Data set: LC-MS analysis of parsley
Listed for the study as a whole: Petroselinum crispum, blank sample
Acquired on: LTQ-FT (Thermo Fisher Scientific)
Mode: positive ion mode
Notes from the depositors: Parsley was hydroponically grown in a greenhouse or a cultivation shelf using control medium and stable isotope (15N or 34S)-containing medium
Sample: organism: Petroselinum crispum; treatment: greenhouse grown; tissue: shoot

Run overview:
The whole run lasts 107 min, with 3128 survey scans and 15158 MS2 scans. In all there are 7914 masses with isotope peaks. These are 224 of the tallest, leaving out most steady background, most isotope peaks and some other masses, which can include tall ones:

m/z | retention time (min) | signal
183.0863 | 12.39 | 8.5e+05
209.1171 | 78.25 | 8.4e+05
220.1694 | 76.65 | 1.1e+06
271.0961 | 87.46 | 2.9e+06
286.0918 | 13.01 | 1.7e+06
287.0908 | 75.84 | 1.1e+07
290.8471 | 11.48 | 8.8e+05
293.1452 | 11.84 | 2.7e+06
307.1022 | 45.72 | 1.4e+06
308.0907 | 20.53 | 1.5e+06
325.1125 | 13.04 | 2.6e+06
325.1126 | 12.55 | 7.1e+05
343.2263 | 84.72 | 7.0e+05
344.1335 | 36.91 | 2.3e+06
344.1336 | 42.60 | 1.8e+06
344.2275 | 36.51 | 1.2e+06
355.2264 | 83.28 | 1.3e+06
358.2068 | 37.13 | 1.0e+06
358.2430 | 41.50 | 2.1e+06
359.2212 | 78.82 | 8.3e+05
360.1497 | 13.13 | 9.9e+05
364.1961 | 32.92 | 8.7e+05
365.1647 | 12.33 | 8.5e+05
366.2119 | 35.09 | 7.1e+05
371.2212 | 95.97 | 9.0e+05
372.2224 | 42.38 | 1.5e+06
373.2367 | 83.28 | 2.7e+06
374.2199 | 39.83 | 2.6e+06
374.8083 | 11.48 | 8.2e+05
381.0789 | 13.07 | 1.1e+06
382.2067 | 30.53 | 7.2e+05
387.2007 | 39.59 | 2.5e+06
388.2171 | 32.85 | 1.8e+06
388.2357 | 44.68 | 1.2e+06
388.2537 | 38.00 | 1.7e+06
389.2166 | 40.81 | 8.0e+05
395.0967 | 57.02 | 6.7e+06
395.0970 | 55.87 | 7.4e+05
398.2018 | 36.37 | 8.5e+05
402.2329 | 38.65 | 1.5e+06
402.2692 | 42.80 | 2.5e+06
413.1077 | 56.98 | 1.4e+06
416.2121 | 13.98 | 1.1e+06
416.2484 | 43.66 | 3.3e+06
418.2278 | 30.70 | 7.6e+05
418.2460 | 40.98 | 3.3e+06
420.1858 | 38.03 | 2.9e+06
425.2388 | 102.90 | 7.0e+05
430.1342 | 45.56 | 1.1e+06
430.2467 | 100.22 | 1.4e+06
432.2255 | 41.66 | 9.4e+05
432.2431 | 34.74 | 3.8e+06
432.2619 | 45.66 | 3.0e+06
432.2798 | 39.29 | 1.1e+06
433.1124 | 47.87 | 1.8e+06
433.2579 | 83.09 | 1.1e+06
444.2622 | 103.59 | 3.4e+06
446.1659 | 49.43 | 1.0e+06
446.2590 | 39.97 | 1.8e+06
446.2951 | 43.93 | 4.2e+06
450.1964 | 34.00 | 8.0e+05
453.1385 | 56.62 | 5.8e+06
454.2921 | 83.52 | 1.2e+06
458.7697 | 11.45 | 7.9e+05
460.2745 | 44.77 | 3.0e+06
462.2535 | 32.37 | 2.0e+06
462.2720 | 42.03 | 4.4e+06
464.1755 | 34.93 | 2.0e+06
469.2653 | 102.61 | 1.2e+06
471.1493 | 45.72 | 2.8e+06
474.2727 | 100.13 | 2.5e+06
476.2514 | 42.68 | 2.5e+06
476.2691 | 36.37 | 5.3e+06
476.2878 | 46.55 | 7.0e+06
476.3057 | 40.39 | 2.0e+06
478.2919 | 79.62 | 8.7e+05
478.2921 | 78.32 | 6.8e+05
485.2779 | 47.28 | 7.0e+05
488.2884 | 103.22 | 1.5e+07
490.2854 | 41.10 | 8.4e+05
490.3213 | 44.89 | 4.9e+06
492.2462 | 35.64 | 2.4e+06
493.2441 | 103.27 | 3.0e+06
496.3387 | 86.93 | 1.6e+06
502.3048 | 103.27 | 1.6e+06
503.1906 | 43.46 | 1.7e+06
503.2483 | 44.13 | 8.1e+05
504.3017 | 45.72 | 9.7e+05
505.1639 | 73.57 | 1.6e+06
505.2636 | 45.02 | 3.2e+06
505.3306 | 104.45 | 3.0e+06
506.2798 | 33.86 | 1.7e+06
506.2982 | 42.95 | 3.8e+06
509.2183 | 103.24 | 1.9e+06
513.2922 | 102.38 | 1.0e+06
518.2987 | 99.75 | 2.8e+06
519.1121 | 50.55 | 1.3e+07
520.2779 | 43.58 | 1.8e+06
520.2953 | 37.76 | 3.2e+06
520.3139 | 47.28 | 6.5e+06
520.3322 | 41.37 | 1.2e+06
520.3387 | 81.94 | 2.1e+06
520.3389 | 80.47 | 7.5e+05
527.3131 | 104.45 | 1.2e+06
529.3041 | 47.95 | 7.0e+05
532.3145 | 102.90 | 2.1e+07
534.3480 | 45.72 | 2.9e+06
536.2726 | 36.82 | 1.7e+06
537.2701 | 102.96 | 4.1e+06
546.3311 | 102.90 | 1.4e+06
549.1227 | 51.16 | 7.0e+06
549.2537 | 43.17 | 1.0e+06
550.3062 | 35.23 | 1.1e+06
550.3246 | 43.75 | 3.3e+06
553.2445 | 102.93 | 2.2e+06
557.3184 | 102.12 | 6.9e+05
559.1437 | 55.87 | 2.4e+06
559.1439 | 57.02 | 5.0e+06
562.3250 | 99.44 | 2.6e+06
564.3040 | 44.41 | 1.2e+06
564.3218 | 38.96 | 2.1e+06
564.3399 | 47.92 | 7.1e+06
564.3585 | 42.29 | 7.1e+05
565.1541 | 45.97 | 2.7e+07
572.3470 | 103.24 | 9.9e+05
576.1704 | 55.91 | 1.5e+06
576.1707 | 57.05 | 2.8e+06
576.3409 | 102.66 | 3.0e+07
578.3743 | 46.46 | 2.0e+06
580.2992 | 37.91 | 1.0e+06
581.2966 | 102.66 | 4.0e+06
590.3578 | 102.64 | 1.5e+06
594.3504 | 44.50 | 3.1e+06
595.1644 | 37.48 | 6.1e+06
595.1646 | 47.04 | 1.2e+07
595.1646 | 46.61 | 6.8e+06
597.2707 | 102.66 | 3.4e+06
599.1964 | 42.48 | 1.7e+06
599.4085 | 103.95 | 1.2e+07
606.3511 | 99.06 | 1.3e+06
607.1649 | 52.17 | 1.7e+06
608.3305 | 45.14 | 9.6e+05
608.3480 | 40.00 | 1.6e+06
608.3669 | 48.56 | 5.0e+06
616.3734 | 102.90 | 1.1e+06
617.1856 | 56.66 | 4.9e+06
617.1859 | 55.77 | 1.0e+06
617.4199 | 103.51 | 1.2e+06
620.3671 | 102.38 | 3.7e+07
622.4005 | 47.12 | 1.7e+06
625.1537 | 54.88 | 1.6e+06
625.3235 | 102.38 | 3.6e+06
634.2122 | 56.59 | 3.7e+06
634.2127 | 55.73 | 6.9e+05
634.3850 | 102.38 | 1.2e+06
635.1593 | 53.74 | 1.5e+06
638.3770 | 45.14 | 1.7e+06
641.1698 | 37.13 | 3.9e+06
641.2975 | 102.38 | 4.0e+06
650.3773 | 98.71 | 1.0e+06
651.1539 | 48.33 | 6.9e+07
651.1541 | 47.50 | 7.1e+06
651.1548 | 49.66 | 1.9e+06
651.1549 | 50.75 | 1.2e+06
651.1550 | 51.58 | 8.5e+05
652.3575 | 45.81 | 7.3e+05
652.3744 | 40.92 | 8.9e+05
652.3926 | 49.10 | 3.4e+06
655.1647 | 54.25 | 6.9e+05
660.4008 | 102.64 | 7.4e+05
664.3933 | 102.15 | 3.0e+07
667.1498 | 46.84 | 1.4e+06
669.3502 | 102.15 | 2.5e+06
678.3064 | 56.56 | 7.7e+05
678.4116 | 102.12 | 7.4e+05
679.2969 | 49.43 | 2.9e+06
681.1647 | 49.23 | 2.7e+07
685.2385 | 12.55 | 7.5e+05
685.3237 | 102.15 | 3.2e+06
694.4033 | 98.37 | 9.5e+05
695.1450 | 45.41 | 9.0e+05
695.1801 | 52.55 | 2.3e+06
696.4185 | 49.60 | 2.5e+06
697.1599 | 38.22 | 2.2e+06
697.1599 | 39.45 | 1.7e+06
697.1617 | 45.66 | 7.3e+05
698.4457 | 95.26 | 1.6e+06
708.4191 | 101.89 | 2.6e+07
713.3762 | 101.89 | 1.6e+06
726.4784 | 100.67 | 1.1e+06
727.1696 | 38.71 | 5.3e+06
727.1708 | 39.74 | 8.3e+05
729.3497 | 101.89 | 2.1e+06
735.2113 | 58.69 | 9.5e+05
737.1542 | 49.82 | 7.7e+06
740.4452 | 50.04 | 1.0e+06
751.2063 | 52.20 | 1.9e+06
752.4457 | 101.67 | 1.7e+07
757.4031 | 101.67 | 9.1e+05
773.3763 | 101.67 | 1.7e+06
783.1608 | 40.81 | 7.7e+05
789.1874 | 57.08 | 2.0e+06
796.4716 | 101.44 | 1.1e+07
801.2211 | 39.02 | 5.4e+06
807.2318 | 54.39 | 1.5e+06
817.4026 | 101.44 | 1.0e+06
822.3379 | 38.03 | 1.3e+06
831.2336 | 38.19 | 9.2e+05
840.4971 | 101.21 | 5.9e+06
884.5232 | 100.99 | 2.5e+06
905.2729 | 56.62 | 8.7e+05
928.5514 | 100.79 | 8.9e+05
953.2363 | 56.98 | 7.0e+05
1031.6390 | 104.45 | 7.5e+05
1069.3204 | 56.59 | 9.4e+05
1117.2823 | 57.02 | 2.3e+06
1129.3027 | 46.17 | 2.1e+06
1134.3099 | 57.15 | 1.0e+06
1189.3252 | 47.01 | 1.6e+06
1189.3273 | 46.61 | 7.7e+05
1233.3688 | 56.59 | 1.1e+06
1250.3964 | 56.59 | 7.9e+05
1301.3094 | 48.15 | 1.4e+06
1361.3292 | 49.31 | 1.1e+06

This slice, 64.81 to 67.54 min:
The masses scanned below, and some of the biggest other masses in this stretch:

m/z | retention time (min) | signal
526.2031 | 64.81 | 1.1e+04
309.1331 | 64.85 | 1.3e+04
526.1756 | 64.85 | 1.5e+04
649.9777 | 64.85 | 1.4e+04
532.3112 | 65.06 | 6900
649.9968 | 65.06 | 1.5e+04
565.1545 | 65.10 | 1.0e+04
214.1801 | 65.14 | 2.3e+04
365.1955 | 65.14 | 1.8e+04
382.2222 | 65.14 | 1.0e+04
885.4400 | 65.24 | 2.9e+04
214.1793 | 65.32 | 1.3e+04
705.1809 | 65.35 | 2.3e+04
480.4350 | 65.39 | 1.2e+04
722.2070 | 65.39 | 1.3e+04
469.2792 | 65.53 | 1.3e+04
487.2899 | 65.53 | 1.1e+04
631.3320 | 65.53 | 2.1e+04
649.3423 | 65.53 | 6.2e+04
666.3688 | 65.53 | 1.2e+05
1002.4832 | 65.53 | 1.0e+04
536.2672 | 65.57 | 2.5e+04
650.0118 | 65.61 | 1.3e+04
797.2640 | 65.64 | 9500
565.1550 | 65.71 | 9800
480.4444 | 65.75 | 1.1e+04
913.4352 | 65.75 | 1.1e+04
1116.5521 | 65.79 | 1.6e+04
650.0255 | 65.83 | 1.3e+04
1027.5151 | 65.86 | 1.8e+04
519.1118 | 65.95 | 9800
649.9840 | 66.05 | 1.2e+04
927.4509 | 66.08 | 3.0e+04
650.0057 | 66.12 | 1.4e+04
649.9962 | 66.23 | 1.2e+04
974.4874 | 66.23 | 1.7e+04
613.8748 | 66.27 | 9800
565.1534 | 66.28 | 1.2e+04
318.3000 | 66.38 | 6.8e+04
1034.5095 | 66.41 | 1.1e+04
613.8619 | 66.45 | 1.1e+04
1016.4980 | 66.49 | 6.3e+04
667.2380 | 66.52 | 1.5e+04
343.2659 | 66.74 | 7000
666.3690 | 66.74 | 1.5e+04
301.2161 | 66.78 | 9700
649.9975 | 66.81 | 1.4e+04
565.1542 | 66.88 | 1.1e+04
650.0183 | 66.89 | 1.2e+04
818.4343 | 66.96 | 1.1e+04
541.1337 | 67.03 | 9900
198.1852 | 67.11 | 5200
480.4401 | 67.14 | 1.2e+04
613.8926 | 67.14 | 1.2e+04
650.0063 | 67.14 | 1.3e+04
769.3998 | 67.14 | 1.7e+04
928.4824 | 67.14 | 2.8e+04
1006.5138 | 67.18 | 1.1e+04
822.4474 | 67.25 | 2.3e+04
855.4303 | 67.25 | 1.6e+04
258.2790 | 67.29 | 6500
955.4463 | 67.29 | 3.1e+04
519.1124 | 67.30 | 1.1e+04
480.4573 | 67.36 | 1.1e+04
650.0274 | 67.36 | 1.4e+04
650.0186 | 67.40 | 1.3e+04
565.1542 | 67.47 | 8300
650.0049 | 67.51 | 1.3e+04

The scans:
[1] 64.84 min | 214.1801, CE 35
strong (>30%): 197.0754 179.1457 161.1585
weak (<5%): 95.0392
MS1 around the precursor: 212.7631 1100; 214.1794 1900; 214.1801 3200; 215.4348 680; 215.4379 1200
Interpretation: Best ion formula, uncertain: C12H24NO2+. A better scan would help confirm this. Much of the strong signal is not assigned to this ion.

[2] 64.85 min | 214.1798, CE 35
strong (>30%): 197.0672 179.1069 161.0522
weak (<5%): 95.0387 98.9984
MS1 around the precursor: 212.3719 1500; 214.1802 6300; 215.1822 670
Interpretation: Best ion formula, uncertain: C12H24NO2+. A better scan would help confirm this. Much of the strong signal is not assigned to this ion.

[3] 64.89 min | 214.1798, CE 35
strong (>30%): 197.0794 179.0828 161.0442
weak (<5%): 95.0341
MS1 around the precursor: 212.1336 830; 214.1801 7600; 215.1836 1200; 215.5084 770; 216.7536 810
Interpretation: Best ion formula, uncertain: C12H24NO2+. A better scan would help confirm this. Much of the strong signal is not assigned to this ion.

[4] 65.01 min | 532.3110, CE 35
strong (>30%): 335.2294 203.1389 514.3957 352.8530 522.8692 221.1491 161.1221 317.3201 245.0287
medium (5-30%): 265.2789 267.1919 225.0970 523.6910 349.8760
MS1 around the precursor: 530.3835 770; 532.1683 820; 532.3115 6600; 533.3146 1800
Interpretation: Best ion formula, uncertain: C26H46NO10+. Much of the strong signal is not assigned to this ion.

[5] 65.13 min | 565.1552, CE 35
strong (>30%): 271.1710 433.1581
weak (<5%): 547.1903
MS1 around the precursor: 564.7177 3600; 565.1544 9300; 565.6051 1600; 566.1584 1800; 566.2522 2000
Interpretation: Ranked ion formulas (unconfirmed): C18H35N2O14P2+, score 0.47. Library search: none.

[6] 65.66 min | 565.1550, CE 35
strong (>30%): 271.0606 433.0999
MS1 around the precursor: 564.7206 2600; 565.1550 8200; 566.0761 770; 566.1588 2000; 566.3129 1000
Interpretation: Best ion formula, uncertain: C26H29O14+.
Assigned peaks:
  271.0606 C15H11O5+

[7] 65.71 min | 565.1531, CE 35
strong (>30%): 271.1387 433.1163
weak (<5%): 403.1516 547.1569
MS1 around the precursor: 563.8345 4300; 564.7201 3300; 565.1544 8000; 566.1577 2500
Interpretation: Best ion formula, uncertain: C26H29O14+. A better scan would help confirm this.

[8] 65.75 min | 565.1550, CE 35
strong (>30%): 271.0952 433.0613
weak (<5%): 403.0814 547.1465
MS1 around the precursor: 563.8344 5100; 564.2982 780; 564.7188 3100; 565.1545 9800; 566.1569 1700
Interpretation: Best ion formula, uncertain: C26H29O14+. A better scan would help confirm this.

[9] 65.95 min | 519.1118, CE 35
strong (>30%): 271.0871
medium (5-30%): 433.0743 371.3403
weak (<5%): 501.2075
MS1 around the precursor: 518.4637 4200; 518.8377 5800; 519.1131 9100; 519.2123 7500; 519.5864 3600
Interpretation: Ranked ion formulas (unconfirmed): C17H28O16P+, score 0.28. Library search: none. The spectrum may be mixed.

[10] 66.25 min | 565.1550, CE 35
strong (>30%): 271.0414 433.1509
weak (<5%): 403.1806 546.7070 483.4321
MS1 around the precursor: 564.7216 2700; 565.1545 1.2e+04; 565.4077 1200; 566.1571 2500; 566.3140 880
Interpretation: Best ion formula, uncertain: C26H29O14+. A better scan would help confirm this.

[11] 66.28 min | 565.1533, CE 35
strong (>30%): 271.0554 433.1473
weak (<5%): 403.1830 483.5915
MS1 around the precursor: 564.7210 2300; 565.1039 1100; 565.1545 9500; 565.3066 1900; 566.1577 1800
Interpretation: Best ion formula, uncertain: C26H29O14+. A better scan would help confirm this.
Ranked candidates for C26H28O14 [M+H]+:
  Apiin, O=c1cc(-c2ccc(O)cc2)oc2cc(OC3OC(CO)C(O)C(O)C3OC3OCC(O)(CO)C3O)cc(O)c12 32%
  not listed 68%

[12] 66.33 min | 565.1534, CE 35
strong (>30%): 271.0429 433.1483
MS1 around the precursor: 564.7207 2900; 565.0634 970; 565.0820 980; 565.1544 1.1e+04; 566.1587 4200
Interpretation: Best ion formula, uncertain: C26H29O14+. A better scan would help confirm this.

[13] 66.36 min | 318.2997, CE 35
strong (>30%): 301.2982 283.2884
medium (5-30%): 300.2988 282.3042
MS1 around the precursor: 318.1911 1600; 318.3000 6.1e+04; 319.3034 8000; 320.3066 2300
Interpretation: Ion formula C18H40NO3+; adduct and structure open.

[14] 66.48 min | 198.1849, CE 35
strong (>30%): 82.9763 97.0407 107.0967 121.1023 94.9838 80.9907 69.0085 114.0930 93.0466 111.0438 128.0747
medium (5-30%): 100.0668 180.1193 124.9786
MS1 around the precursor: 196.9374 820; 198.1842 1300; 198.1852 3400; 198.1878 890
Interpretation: No formula scored well. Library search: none.

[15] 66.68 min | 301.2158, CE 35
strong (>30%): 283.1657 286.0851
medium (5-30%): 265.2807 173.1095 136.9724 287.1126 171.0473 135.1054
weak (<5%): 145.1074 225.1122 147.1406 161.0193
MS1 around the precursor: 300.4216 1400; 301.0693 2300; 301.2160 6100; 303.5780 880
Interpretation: Best ion formula, uncertain: C20H29O2+. A better scan would help confirm this. Much of the strong signal is not assigned to this ion.

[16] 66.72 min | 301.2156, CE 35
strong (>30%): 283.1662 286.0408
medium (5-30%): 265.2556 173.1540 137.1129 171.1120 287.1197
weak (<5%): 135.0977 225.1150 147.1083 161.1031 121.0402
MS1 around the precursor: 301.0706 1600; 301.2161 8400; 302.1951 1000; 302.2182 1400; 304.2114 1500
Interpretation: Best ion formula, uncertain: C20H29O2+. A better scan would help confirm this. Much of the strong signal is not assigned to this ion.

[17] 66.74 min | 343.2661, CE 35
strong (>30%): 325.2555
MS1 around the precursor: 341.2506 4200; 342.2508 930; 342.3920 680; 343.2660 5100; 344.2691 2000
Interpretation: Mass differences fit H2O to 325.2555. Ranked ion formulas (unconfirmed): C20H39O2S+, score 0.61. Top candidate: [M+H]+ of C20H38O2S. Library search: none.

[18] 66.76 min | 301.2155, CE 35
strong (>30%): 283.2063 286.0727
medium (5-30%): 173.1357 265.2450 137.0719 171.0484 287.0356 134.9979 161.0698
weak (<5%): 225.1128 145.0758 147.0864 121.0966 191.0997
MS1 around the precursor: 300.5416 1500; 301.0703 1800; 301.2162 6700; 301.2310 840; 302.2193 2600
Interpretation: Best ion formula, uncertain: C20H29O2+. Much of the strong signal is not assigned to this ion.

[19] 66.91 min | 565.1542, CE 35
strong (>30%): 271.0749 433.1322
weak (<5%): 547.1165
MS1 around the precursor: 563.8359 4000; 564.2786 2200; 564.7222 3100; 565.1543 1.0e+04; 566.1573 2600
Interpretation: Ranked ion formulas (unconfirmed): C24H30NaO14+, score 0.09. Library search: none.

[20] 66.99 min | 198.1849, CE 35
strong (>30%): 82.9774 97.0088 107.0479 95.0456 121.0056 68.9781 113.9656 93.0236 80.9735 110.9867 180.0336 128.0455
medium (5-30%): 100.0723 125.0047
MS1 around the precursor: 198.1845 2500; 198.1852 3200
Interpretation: Best ion formula, uncertain: C12H24NO+. Much of the strong signal is not assigned to this ion.

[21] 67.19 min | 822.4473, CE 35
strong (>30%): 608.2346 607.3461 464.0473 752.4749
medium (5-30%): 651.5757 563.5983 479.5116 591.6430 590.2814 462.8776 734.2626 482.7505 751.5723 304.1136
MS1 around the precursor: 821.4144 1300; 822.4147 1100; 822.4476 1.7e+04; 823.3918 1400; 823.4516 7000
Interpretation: Best ion formula, uncertain: C39H68NO17+. Much of the strong signal is not assigned to this ion.

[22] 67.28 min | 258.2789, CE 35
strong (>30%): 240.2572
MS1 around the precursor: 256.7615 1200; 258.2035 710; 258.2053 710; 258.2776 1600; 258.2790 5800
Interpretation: Best ion formula, uncertain: C16H36NO+. Much of the strong signal is not assigned to this ion.

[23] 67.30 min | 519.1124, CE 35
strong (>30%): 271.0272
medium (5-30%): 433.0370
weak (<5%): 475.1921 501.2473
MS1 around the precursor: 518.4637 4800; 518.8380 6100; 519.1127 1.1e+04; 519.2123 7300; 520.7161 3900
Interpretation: Ranked ion formulas (unconfirmed): C22H24NaO13+, score 0.21. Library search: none. The spectrum may be mixed.

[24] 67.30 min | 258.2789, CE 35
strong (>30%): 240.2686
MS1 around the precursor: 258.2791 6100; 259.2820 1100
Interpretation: Ion formula C16H36NO+; adduct and structure open.
Assigned peaks:
  240.2686 C16H34N+ (loss of H2O)
Ranked candidates for C16H35NO [M+H]+:
  16-aminohexadecan-1-ol, NCCCCCCCCCCCCCCCCO 18%
  1-aminohexadecan-2-ol, CCCCCCCCCCCCCCC(O)CN 5%
  not listed 77%

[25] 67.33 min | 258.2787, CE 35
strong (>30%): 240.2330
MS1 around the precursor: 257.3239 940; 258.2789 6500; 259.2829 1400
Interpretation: Ion formula C16H36NO+; adduct and structure open. A better scan would help confirm this. Much of the strong signal is not assigned to this ion.

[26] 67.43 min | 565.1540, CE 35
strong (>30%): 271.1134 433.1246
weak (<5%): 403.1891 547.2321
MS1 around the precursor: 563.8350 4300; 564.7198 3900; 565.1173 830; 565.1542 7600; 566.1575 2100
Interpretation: Best ion formula, uncertain: C26H29O14+. A better scan would help confirm this.

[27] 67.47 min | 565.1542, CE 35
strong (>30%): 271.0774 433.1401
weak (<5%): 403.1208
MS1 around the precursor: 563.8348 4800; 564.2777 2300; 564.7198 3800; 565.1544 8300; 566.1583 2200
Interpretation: Best ion formula, uncertain: C26H29O14+. A better scan would help confirm this.

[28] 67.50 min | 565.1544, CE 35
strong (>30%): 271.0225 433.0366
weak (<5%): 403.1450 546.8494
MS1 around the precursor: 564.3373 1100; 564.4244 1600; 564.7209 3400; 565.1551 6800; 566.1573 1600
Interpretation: Best ion formula, uncertain: C26H29O14+. A better scan would help confirm this.

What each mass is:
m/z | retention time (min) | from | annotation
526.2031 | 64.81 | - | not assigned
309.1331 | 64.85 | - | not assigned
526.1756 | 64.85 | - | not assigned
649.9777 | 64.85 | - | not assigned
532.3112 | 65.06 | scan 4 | tentatively C26H46NO10+ (the spectrum may be mixed)
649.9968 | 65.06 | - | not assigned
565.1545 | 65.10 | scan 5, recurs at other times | not assigned (perhaps background, or a peak's tail)
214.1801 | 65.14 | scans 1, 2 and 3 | tentatively C12H24NO2+ (the spectrum may be mixed)
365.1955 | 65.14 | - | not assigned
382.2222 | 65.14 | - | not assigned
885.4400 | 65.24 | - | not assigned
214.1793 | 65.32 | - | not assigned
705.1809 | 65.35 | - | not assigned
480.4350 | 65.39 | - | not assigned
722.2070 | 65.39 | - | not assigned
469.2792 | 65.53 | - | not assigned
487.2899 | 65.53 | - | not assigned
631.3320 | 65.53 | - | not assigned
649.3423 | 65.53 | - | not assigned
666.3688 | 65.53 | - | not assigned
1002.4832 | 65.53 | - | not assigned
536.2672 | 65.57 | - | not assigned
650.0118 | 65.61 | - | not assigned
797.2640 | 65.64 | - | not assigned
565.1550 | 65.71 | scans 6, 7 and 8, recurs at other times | tentatively C26H29O14+ (perhaps background, or a peak's tail)
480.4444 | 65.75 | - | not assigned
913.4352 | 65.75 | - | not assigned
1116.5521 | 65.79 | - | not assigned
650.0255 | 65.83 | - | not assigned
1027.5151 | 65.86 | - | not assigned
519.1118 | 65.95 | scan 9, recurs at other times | not assigned (perhaps background, or a peak's tail)
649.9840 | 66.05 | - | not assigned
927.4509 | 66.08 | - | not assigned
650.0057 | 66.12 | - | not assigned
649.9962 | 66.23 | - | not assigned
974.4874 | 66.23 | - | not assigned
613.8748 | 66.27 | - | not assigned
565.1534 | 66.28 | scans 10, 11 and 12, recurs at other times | tentatively C26H29O14+ (perhaps background, or a peak's tail)
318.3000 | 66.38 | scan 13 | C18H40NO3+
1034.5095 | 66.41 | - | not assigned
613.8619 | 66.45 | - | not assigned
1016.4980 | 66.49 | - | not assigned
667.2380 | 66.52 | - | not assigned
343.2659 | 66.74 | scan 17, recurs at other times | not assigned (perhaps background, or a peak's tail)
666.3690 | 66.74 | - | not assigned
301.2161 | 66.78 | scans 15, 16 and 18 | tentatively C20H29O2+ (the spectrum may be mixed)
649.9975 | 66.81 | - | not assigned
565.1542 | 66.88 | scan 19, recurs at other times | not assigned (perhaps background, or a peak's tail)
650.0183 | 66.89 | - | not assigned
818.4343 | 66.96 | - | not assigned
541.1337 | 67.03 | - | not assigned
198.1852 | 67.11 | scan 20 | tentatively C12H24NO+ (the spectrum may be mixed)
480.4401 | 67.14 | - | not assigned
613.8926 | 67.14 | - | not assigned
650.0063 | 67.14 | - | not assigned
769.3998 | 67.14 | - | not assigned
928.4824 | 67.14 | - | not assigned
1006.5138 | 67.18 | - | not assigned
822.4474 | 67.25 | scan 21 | tentatively C39H68NO17+ (the spectrum may be mixed)
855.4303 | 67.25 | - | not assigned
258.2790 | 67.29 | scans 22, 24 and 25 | tentatively C16H36NO+ (the spectrum may be mixed)
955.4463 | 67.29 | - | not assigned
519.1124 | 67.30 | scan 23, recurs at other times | not assigned (perhaps background, or a peak's tail)
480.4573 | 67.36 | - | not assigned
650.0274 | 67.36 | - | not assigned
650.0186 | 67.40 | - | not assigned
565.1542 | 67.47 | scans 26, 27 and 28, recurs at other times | tentatively C26H29O14+ (perhaps background, or a peak's tail)
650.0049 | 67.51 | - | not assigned